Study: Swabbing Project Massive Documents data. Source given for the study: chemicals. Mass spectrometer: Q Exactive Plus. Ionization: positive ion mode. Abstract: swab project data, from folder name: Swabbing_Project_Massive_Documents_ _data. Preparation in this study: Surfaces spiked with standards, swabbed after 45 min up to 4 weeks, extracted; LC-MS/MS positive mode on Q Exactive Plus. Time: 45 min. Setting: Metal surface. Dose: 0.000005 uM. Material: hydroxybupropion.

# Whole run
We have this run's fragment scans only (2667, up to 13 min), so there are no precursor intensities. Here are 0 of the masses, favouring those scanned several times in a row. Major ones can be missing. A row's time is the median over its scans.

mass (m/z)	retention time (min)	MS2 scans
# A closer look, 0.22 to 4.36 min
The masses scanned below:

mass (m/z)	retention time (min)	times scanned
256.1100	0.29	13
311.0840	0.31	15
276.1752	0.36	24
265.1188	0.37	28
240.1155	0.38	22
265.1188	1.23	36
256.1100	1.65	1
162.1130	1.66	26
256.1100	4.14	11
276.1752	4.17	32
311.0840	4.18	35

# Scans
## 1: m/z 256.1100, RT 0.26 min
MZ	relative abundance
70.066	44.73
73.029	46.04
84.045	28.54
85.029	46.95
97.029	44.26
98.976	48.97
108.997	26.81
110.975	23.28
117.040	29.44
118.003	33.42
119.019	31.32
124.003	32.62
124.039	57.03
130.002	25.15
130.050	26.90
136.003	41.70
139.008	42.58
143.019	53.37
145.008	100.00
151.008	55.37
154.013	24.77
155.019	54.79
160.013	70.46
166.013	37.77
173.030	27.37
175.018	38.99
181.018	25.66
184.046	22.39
Reads as inorganic or metal-containing ion. This scan alone may not settle the call.

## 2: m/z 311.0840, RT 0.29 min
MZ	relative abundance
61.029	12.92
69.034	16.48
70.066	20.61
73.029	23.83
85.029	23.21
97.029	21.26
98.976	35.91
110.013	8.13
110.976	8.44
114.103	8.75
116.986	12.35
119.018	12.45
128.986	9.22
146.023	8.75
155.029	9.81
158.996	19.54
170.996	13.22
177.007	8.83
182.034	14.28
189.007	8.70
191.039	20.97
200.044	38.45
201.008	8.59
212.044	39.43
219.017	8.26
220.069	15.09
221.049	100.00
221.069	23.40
Likely calcium adduct ion: CaC10H23O6S+.

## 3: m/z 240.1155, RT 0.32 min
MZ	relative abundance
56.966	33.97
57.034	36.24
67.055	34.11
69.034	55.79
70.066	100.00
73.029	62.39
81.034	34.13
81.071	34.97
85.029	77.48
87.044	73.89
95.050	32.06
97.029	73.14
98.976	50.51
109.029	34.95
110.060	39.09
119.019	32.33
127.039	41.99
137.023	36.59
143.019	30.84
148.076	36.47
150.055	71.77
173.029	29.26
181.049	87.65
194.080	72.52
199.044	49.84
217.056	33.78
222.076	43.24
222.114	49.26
Reads as metal adduct ion. This scan alone may not settle the call.

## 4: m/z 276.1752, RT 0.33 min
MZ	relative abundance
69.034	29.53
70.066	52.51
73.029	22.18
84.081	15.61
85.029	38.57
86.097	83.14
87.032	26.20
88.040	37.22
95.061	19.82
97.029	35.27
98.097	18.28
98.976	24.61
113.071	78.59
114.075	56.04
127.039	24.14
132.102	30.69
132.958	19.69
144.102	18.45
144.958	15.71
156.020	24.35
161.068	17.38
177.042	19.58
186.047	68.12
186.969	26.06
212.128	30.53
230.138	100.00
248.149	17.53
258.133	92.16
Reads as inorganic or metal-containing ion. This scan alone may not settle the call.

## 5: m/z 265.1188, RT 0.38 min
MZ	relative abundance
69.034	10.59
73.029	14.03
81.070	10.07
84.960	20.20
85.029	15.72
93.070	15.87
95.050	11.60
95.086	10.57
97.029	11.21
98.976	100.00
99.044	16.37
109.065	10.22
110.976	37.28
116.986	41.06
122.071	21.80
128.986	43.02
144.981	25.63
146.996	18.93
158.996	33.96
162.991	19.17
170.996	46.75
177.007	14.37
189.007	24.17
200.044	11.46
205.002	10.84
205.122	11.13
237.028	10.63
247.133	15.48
Ion formula C13H17N2O4+; adduct and structure open. This scan alone may not settle the call. Much of the strong signal is not assigned to this ion.

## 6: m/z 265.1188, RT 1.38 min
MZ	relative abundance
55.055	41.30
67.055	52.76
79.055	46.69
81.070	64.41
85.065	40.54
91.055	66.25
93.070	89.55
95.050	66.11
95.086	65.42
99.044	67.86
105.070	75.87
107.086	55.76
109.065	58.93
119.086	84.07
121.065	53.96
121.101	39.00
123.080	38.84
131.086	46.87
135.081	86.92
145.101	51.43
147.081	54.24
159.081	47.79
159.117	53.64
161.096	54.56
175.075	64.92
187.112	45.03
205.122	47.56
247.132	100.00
Best ion formula, uncertain: C13H17N2O4+. This scan alone may not settle the call.
Peaks: 55.055 C4H7+; 67.055 C5H7+ (loss of C8H10N2O4); 79.055 C6H7+ (loss of C7H10N2O4); 81.070 C6H9+ (loss of C7H8N2O4); 85.065 C5H9O+ (loss of C8H8N2O3); 91.055 C7H7+ (loss of C6H10N2O4); 93.070 C7H9+ (loss of C6H8N2O4); 95.050 C6H7O+ (loss of C7H10N2O3); 95.086 C7H11+ (loss of C6H6N2O4); 99.044 C5H7O2+ (loss of C8H10N2O2); 105.070 C8H9+ (loss of C5H8N2O4); 107.086 C8H11+ (loss of C5H6N2O4); 109.065 C7H9O+ (loss of C6H8N2O3); 119.086 C9H11+ (loss of C4H6N2O4); 121.065 C8H9O+ (loss of C5H8N2O3); 121.101 C9H13+ (loss of C4H4N2O4); 123.080 C8H11O+ (loss of C5H6N2O3); 131.086 C10H11+ (loss of C3H6N2O4); 135.081 C9H11O+ (loss of C4H6N2O3); 145.101 C11H13+ (loss of C2H4N2O4); 147.081 C10H11O+ (loss of C3H6N2O3); 159.081 C11H11O+ (loss of C2H6N2O3); 159.117 C12H15+ (loss of CH2N2O4); 161.096 C11H13O+ (loss of C2H4N2O3); 175.075 C11H11O2+ (loss of C2H6N2O2)
Possible structures for C13H16N2O4 [M+H]+ (probability): Phenylacetylglutamine, NC(=O)CCC(NC(=O)Cc1ccccc1)C(=O)O: 17%; none of these: 83%

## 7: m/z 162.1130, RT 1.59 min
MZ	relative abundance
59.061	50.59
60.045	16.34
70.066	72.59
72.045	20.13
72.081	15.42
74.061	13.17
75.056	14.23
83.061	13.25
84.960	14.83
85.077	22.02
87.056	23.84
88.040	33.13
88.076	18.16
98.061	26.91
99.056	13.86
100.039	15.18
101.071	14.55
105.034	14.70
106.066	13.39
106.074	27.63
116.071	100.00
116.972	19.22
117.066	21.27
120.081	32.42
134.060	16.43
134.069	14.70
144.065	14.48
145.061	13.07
Ion formula C7H16NO3+; adduct and structure open.

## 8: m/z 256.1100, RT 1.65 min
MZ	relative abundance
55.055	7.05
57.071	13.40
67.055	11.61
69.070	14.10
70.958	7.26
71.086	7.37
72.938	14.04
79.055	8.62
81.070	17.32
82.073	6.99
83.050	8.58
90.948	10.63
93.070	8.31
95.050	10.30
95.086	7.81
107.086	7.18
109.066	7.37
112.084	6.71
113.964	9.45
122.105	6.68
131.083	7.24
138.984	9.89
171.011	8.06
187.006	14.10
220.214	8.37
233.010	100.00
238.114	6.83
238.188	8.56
Likely iron adduct ion: FeC10H25O2Na+.

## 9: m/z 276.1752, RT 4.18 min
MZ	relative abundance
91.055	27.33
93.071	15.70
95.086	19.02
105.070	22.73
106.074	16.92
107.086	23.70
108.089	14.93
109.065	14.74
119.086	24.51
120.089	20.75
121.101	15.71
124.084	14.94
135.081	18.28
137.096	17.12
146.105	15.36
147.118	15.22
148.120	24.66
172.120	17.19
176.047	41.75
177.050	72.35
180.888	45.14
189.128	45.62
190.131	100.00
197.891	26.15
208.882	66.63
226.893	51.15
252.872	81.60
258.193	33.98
Best ion formula, uncertain: C20H22N+. This scan alone may not settle the call. Much of the strong signal is not assigned to this ion.

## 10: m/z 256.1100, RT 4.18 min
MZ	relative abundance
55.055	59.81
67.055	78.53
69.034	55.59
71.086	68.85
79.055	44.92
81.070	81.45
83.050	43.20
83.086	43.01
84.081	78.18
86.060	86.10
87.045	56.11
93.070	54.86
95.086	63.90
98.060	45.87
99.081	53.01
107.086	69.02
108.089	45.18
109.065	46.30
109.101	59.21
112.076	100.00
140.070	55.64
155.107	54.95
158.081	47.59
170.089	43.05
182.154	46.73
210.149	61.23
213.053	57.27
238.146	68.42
Best ion formula, uncertain: C13H19ClNO2+. The call may need more than this one scan.
Peaks: 55.055 C4H7+; 67.055 C5H7+ (loss of C8H12ClNO2); 69.034 C4H5O+ (loss of C9H14ClNO); 71.086 C5H11+ (loss of C8H8ClNO2); 79.055 C6H7+ (loss of C7H12ClNO2); 81.070 C6H9+ (loss of C7H10ClNO2); 83.050 C5H7O+ (loss of C8H12ClNO); 83.086 C6H11+ (loss of C7H8ClNO2); 84.081 C5H10N+ (loss of C8H9ClO2); 86.060 C4H8NO+ (loss of C9H11ClO); 87.045 C4H7O2+ (loss of C9H12ClN); 93.070 C7H9+ (loss of C6H10ClNO2); 95.086 C7H11+ (loss of C6H8ClNO2); 98.060 C5H8NO+ (loss of C8H11ClO); 99.081 C6H11O+ (loss of C7H8ClNO); 107.086 C8H11+ (loss of C5H8ClNO2); 109.065 C7H9O+ (loss of C6H10ClNO); 109.101 C8H13+ (loss of C5H6ClNO2); 112.076 C6H10NO+ (loss of C7H9ClO); 140.070 C7H10NO2+ (loss of C6H9Cl); 155.107 C9H15O2+ (loss of C4H4ClN)
Possible structures for C13H18ClNO2 [M+H]+ (probability): Radafaxine, CC1NC(C)(C)COC1(O)c1cccc(Cl)c1: 17%; hydroxybupropion, CC(NC(C)(C)CO)C(=O)c1cccc(Cl)c1: 3%; 2-(4-chlorophenyl)-3,5,5-trimethylmorpholin-2-ol, CC1NC(C)(C)COC1(O)c1ccc(Cl)cc1: 3%; none of these: 77%

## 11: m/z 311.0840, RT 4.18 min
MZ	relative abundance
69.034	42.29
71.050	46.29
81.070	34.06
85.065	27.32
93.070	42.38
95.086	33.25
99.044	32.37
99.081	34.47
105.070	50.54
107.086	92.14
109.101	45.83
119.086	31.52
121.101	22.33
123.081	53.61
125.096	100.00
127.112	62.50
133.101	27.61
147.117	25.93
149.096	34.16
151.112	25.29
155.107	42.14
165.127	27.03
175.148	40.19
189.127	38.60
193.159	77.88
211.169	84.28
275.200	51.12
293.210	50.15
Likely Sulfadimethoxine, COc1cc(NS(=O)(=O)c2ccc(N)cc2)nc(OC)n1 or a close isomer (C12H14N4O4S, [M+H]+). This scan alone may not settle the call.
Peaks: 69.034 C4H5O+; 71.050 C4H7O+; 81.070 C6H9+; 85.065 C5H9O+; 93.070 C7H9+; 95.086 C7H11+; 99.044 C5H7O2+; 99.081 C6H11O+; 105.070 C8H9+; 107.086 C8H11+; 109.101 C8H13+; 119.086 C9H11+ (loss of C3H4N4O4S); 121.101 C9H13+ (loss of C3H2N4O4S); 123.081 C8H11O+ (loss of C4H4N4O3S); 125.096 C8H13O+ (loss of C4H2N4O3S); 133.101 C10H13+ (loss of C2H2N4O4S); 149.096 C10H13O+ (loss of C2H2N4O3S); 151.112 C10H15O+ (loss of C2N4O3S); 155.107 C9H15O2+ (loss of C3N4O2S); 165.127 C9H15N3+•; 189.127 C11H15N3+•
Possible structures for C12H14N4O4S [M+H]+ (probability): Sulfadimethoxine, COc1cc(NS(=O)(=O)c2ccc(N)cc2)nc(OC)n1: 31%; Sulfadoxine, COc1ncnc(NS(=O)(=O)c2ccc(N)cc2)c1OC: 6%; sulphamoprine, COc1cc(OC)nc(NS(=O)(=O)c2ccc(N)cc2)n1: 5%; none of these: 58%

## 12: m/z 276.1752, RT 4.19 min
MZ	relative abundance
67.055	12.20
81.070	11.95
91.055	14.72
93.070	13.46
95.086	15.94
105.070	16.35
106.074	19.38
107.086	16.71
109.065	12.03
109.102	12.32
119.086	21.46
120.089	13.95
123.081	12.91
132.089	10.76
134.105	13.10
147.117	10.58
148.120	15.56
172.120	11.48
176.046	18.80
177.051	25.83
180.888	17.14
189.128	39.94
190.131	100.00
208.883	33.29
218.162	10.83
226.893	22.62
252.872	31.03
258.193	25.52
Best ion formula, uncertain: C20H22N+. This scan alone may not settle the call. Much of the strong signal is not assigned to this ion.

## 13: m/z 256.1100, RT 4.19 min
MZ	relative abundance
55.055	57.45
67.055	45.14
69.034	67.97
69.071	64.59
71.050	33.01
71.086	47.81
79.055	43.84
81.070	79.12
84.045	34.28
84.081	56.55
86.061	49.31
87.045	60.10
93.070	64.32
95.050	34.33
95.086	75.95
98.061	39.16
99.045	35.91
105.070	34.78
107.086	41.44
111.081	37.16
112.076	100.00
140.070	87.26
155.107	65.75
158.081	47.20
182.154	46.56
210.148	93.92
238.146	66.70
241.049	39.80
Fragments with one fitting formula: 107.086 C8H11+, 105.070 C8H9+, 95.086 C7H11+, 95.050 C6H7O+, 93.070 C7H9+, 87.045 C4H7O2+, 86.061 C4H8NO+, 84.081 C5H10N+, 84.045 C4H6NO+, 81.070 C6H9+, 79.055 C6H7+, 71.086 C5H11+, 71.050 C4H7O+, 69.071 C5H9+, 69.034 C4H5O+, 67.055 C5H7+, 55.055 C4H7+. Commonly read as 84.081 (lysine or pipecolate immonium), 84.045 (glutamate or glutamine fragment), though other structures fit. No formula scored well. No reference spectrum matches.

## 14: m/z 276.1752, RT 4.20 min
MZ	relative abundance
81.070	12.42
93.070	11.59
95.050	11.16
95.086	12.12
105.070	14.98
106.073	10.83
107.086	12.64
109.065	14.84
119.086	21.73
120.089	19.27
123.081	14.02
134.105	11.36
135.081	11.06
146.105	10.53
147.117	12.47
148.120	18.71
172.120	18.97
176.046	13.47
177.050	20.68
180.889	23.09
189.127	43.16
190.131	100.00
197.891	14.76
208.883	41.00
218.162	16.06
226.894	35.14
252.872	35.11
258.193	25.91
Best ion formula, uncertain: C20H22N+. This scan alone may not settle the call. Much of the strong signal is not assigned to this ion.

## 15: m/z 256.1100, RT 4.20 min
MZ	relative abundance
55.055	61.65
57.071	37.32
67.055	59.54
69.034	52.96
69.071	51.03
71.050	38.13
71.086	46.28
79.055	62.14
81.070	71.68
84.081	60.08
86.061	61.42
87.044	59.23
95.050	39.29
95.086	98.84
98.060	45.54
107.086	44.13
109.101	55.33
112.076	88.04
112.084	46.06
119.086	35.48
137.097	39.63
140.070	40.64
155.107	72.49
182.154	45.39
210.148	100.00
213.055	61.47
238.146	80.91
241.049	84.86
Best ion formula, uncertain: C13H19ClNO2+. The call may need more than this one scan.
Peaks: 55.055 C4H7+; 57.071 C4H9+ (loss of C9H10ClNO2); 67.055 C5H7+ (loss of C8H12ClNO2); 69.034 C4H5O+ (loss of C9H14ClNO); 69.071 C5H9+ (loss of C8H10ClNO2); 71.050 C4H7O+ (loss of C9H12ClNO); 71.086 C5H11+ (loss of C8H8ClNO2); 79.055 C6H7+ (loss of C7H12ClNO2); 81.070 C6H9+ (loss of C7H10ClNO2); 84.081 C5H10N+ (loss of C8H9ClO2); 86.061 C4H8NO+ (loss of C9H11ClO); 87.044 C4H7O2+ (loss of C9H12ClN); 95.050 C6H7O+ (loss of C7H12ClNO); 95.086 C7H11+ (loss of C6H8ClNO2); 98.060 C5H8NO+ (loss of C8H11ClO); 107.086 C8H11+ (loss of C5H8ClNO2); 109.101 C8H13+ (loss of C5H6ClNO2); 112.076 C6H10NO+ (loss of C7H9ClO); 119.086 C9H11+ (loss of C4H8ClNO2); 137.097 C9H13O+ (loss of C4H6ClNO); 140.070 C7H10NO2+ (loss of C6H9Cl); 155.107 C9H15O2+ (loss of C4H4ClN); 213.055 C10H12ClNO2+•
Possible structures for C13H18ClNO2 [M+H]+ (probability): Radafaxine, CC1NC(C)(C)COC1(O)c1cccc(Cl)c1: 20%; hydroxybupropion, CC(NC(C)(C)CO)C(=O)c1cccc(Cl)c1: 3%; 2-(4-chlorophenyl)-3,5,5-trimethylmorpholin-2-ol, CC1NC(C)(C)COC1(O)c1ccc(Cl)cc1: 3%; none of these: 74%

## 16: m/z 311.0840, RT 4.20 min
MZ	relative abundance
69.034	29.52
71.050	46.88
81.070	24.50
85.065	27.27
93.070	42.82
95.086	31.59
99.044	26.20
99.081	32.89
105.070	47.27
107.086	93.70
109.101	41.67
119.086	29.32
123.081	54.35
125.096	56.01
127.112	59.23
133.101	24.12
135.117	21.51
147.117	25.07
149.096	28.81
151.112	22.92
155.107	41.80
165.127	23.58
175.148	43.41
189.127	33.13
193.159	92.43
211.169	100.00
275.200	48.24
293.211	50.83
Best ion formula, uncertain: C12H15N4O4S+. This scan alone may not settle the call.
Peaks: 69.034 C4H5O+; 71.050 C4H7O+; 81.070 C6H9+; 85.065 C5H9O+; 93.070 C7H9+; 95.086 C7H11+; 99.044 C5H7O2+; 99.081 C6H11O+; 105.070 C8H9+; 107.086 C8H11+; 109.101 C8H13+; 119.086 C9H11+ (loss of C3H4N4O4S); 123.081 C8H11O+ (loss of C4H4N4O3S); 125.096 C8H13O+ (loss of C4H2N4O3S); 133.101 C10H13+ (loss of C2H2N4O4S); 135.117 C10H15+ (loss of C2N4O4S); 149.096 C10H13O+ (loss of C2H2N4O3S); 151.112 C10H15O+ (loss of C2N4O3S); 155.107 C9H15O2+ (loss of C3N4O2S); 165.127 C9H15N3+•; 189.127 C11H15N3+•

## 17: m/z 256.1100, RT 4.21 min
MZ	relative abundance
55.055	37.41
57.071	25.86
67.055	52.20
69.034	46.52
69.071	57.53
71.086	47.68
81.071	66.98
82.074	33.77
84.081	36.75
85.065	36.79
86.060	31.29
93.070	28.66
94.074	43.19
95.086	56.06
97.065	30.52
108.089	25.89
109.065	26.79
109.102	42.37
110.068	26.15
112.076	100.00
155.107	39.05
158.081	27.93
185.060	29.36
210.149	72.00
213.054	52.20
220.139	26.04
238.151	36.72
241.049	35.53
Fragments with one fitting formula: 112.076 C6H10NO+, 109.102 C8H13+, 97.065 C6H9O+, 95.086 C7H11+, 93.070 C7H9+, 86.060 C4H8NO+, 85.065 C5H9O+, 84.081 C5H10N+, 81.071 C6H9+, 71.086 C5H11+, 69.071 C5H9+, 69.034 C4H5O+, 67.055 C5H7+, 57.071 C4H9+, 55.055 C4H7+. Commonly read as 84.081 (lysine or pipecolate immonium), though other structures fit. No formula scored well. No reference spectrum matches.

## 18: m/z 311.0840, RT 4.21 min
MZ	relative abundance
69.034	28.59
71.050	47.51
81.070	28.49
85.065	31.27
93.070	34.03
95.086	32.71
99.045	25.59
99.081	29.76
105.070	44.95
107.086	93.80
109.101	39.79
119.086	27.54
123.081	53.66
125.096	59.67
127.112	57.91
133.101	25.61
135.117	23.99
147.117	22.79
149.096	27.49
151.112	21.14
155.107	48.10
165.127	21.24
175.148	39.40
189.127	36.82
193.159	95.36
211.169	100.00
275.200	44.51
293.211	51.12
Best ion formula, uncertain: C12H15N4O4S+. This scan alone may not settle the call.
Peaks: 69.034 C4H5O+; 71.050 C4H7O+; 81.070 C6H9+; 85.065 C5H9O+; 93.070 C7H9+; 95.086 C7H11+; 99.045 C5H7O2+; 99.081 C6H11O+; 105.070 C8H9+; 107.086 C8H11+; 109.101 C8H13+; 119.086 C9H11+ (loss of C3H4N4O4S); 123.081 C8H11O+ (loss of C4H4N4O3S); 125.096 C8H13O+ (loss of C4H2N4O3S); 133.101 C10H13+ (loss of C2H2N4O4S); 135.117 C10H15+ (loss of C2N4O4S); 149.096 C10H13O+ (loss of C2H2N4O3S); 151.112 C10H15O+ (loss of C2N4O3S); 155.107 C9H15O2+ (loss of C3N4O2S); 165.127 C9H15N3+•; 189.127 C11H15N3+•

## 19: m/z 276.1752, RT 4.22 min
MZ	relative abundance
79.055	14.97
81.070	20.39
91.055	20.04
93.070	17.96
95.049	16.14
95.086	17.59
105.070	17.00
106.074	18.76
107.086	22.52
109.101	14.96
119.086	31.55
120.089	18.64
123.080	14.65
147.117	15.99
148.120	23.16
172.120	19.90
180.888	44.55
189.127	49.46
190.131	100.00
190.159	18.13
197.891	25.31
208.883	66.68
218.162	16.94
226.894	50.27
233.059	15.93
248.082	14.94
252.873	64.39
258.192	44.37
Best ion formula, uncertain: C20H22N+. This scan alone may not settle the call. Much of the strong signal is not assigned to this ion.

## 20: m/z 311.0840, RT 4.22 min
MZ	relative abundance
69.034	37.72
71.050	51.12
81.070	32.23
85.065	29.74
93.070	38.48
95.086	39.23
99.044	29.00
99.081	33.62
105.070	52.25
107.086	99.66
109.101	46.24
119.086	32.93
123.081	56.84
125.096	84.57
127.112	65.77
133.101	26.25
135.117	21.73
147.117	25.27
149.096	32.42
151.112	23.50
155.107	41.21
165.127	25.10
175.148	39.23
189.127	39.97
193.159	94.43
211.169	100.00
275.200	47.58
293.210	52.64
Best ion formula, uncertain: C12H15N4O4S+. This scan alone may not settle the call.
Peaks: 69.034 C4H5O+; 71.050 C4H7O+; 81.070 C6H9+; 85.065 C5H9O+; 93.070 C7H9+; 95.086 C7H11+; 99.044 C5H7O2+; 99.081 C6H11O+; 105.070 C8H9+; 107.086 C8H11+; 109.101 C8H13+; 119.086 C9H11+ (loss of C3H4N4O4S); 123.081 C8H11O+ (loss of C4H4N4O3S); 125.096 C8H13O+ (loss of C4H2N4O3S); 133.101 C10H13+ (loss of C2H2N4O4S); 135.117 C10H15+ (loss of C2N4O4S); 149.096 C10H13O+ (loss of C2H2N4O3S); 151.112 C10H15O+ (loss of C2N4O3S); 155.107 C9H15O2+ (loss of C3N4O2S); 165.127 C9H15N3+•; 189.127 C11H15N3+•

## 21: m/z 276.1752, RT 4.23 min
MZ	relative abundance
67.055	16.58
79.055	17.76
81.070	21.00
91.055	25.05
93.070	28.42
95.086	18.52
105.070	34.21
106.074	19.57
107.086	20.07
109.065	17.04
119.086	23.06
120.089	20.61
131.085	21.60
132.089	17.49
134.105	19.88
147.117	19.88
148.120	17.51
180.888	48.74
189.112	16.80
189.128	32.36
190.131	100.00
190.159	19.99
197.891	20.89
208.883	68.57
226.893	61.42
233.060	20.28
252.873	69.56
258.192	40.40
Best ion formula, uncertain: C20H22N+. This scan alone may not settle the call.

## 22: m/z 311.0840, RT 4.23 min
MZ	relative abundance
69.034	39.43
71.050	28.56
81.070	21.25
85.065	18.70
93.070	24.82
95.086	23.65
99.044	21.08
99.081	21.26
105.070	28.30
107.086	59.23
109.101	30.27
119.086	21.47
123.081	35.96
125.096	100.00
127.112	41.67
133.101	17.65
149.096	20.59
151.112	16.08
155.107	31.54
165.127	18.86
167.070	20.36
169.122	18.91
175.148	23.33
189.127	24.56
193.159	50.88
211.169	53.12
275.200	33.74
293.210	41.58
Tentatively Sulfadimethoxine, COc1cc(NS(=O)(=O)c2ccc(N)cc2)nc(OC)n1 or a related isomer (C12H14N4O4S, [M+H]+). This scan alone may not settle the call.
Peaks: 69.034 C4H5O+; 71.050 C4H7O+; 81.070 C6H9+; 85.065 C5H9O+; 93.070 C7H9+; 95.086 C7H11+; 99.044 C5H7O2+; 99.081 C6H11O+; 105.070 C8H9+; 107.086 C8H11+; 109.101 C8H13+; 119.086 C9H11+ (loss of C3H4N4O4S); 123.081 C8H11O+ (loss of C4H4N4O3S); 125.096 C8H13O+ (loss of C4H2N4O3S); 133.101 C10H13+ (loss of C2H2N4O4S); 149.096 C10H13O+ (loss of C2H2N4O3S); 151.112 C10H15O+ (loss of C2N4O3S); 155.107 C9H15O2+ (loss of C3N4O2S); 165.127 C9H15N3+•; 167.070 C9H11O3+ (loss of C3H4N4OS); 189.127 C11H15N3+•
Possible structures for C12H14N4O4S [M+H]+ (probability): Sulfadimethoxine, COc1cc(NS(=O)(=O)c2ccc(N)cc2)nc(OC)n1: 23%; Sulfadoxine, COc1ncnc(NS(=O)(=O)c2ccc(N)cc2)c1OC: 5%; sulphamoprine, COc1cc(OC)nc(NS(=O)(=O)c2ccc(N)cc2)n1: 4%; none of these: 68%

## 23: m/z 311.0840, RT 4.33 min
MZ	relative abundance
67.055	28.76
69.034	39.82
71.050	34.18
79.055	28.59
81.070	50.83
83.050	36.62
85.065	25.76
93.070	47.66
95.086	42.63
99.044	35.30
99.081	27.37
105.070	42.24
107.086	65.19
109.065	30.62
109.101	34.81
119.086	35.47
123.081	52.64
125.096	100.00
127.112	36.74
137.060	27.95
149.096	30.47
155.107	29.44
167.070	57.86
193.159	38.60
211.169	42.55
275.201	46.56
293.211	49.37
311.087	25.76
Tentatively Sulfadimethoxine, COc1cc(NS(=O)(=O)c2ccc(N)cc2)nc(OC)n1 or a related isomer (C12H14N4O4S, [M+H]+). This scan alone may not settle the call.
Peaks: 67.055 C5H7+; 69.034 C4H5O+; 71.050 C4H7O+; 79.055 C6H7+; 81.070 C6H9+; 83.050 C5H7O+; 85.065 C5H9O+; 93.070 C7H9+; 95.086 C7H11+; 99.044 C5H7O2+; 99.081 C6H11O+; 105.070 C8H9+; 107.086 C8H11+; 109.065 C7H9O+; 109.101 C8H13+; 119.086 C9H11+ (loss of C3H4N4O4S); 123.081 C8H11O+ (loss of C4H4N4O3S); 125.096 C8H13O+ (loss of C4H2N4O3S); 137.060 C8H9O2+ (loss of C4H6N4O2S); 149.096 C10H13O+ (loss of C2H2N4O3S); 155.107 C9H15O2+ (loss of C3N4O2S); 167.070 C9H11O3+ (loss of C3H4N4OS)
Possible structures for C12H14N4O4S [M+H]+ (probability): Sulfadimethoxine, COc1cc(NS(=O)(=O)c2ccc(N)cc2)nc(OC)n1: 27%; Sulfadoxine, COc1ncnc(NS(=O)(=O)c2ccc(N)cc2)c1OC: 6%; sulphamoprine, COc1cc(OC)nc(NS(=O)(=O)c2ccc(N)cc2)n1: 4%; none of these: 63%

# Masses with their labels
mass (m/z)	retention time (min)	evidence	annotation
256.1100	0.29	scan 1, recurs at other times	probably an inorganic or metal-containing ion (perhaps background, or a peak's tail)
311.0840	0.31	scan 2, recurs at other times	probably a calcium adduct ion (perhaps background, or a peak's tail)
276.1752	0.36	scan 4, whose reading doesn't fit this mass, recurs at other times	unknown (perhaps background, or a peak's tail)
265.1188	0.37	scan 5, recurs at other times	probably C13H17N2O4+ (the spectrum may be mixed) (perhaps background, or a peak's tail)
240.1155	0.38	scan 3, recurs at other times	probably a metal adduct ion (perhaps background, or a peak's tail)
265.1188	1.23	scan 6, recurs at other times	tentatively C13H17N2O4+ (perhaps background, or a peak's tail)
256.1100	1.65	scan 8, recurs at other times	probably an iron adduct ion (perhaps background, or a peak's tail)
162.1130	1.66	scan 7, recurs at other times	probably C7H16NO3+ (perhaps background, or a peak's tail)
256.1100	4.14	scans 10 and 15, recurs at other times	tentatively C13H19ClNO2+ (perhaps background, or a peak's tail)
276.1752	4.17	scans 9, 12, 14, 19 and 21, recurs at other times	tentatively C20H22N+ (the spectrum may be mixed) (perhaps background, or a peak's tail)
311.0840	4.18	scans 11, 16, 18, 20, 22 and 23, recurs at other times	likely Sulfadimethoxine or an isomer, C12H14N4O4S [M+H]+, often an added standard (perhaps background, or a peak's tail)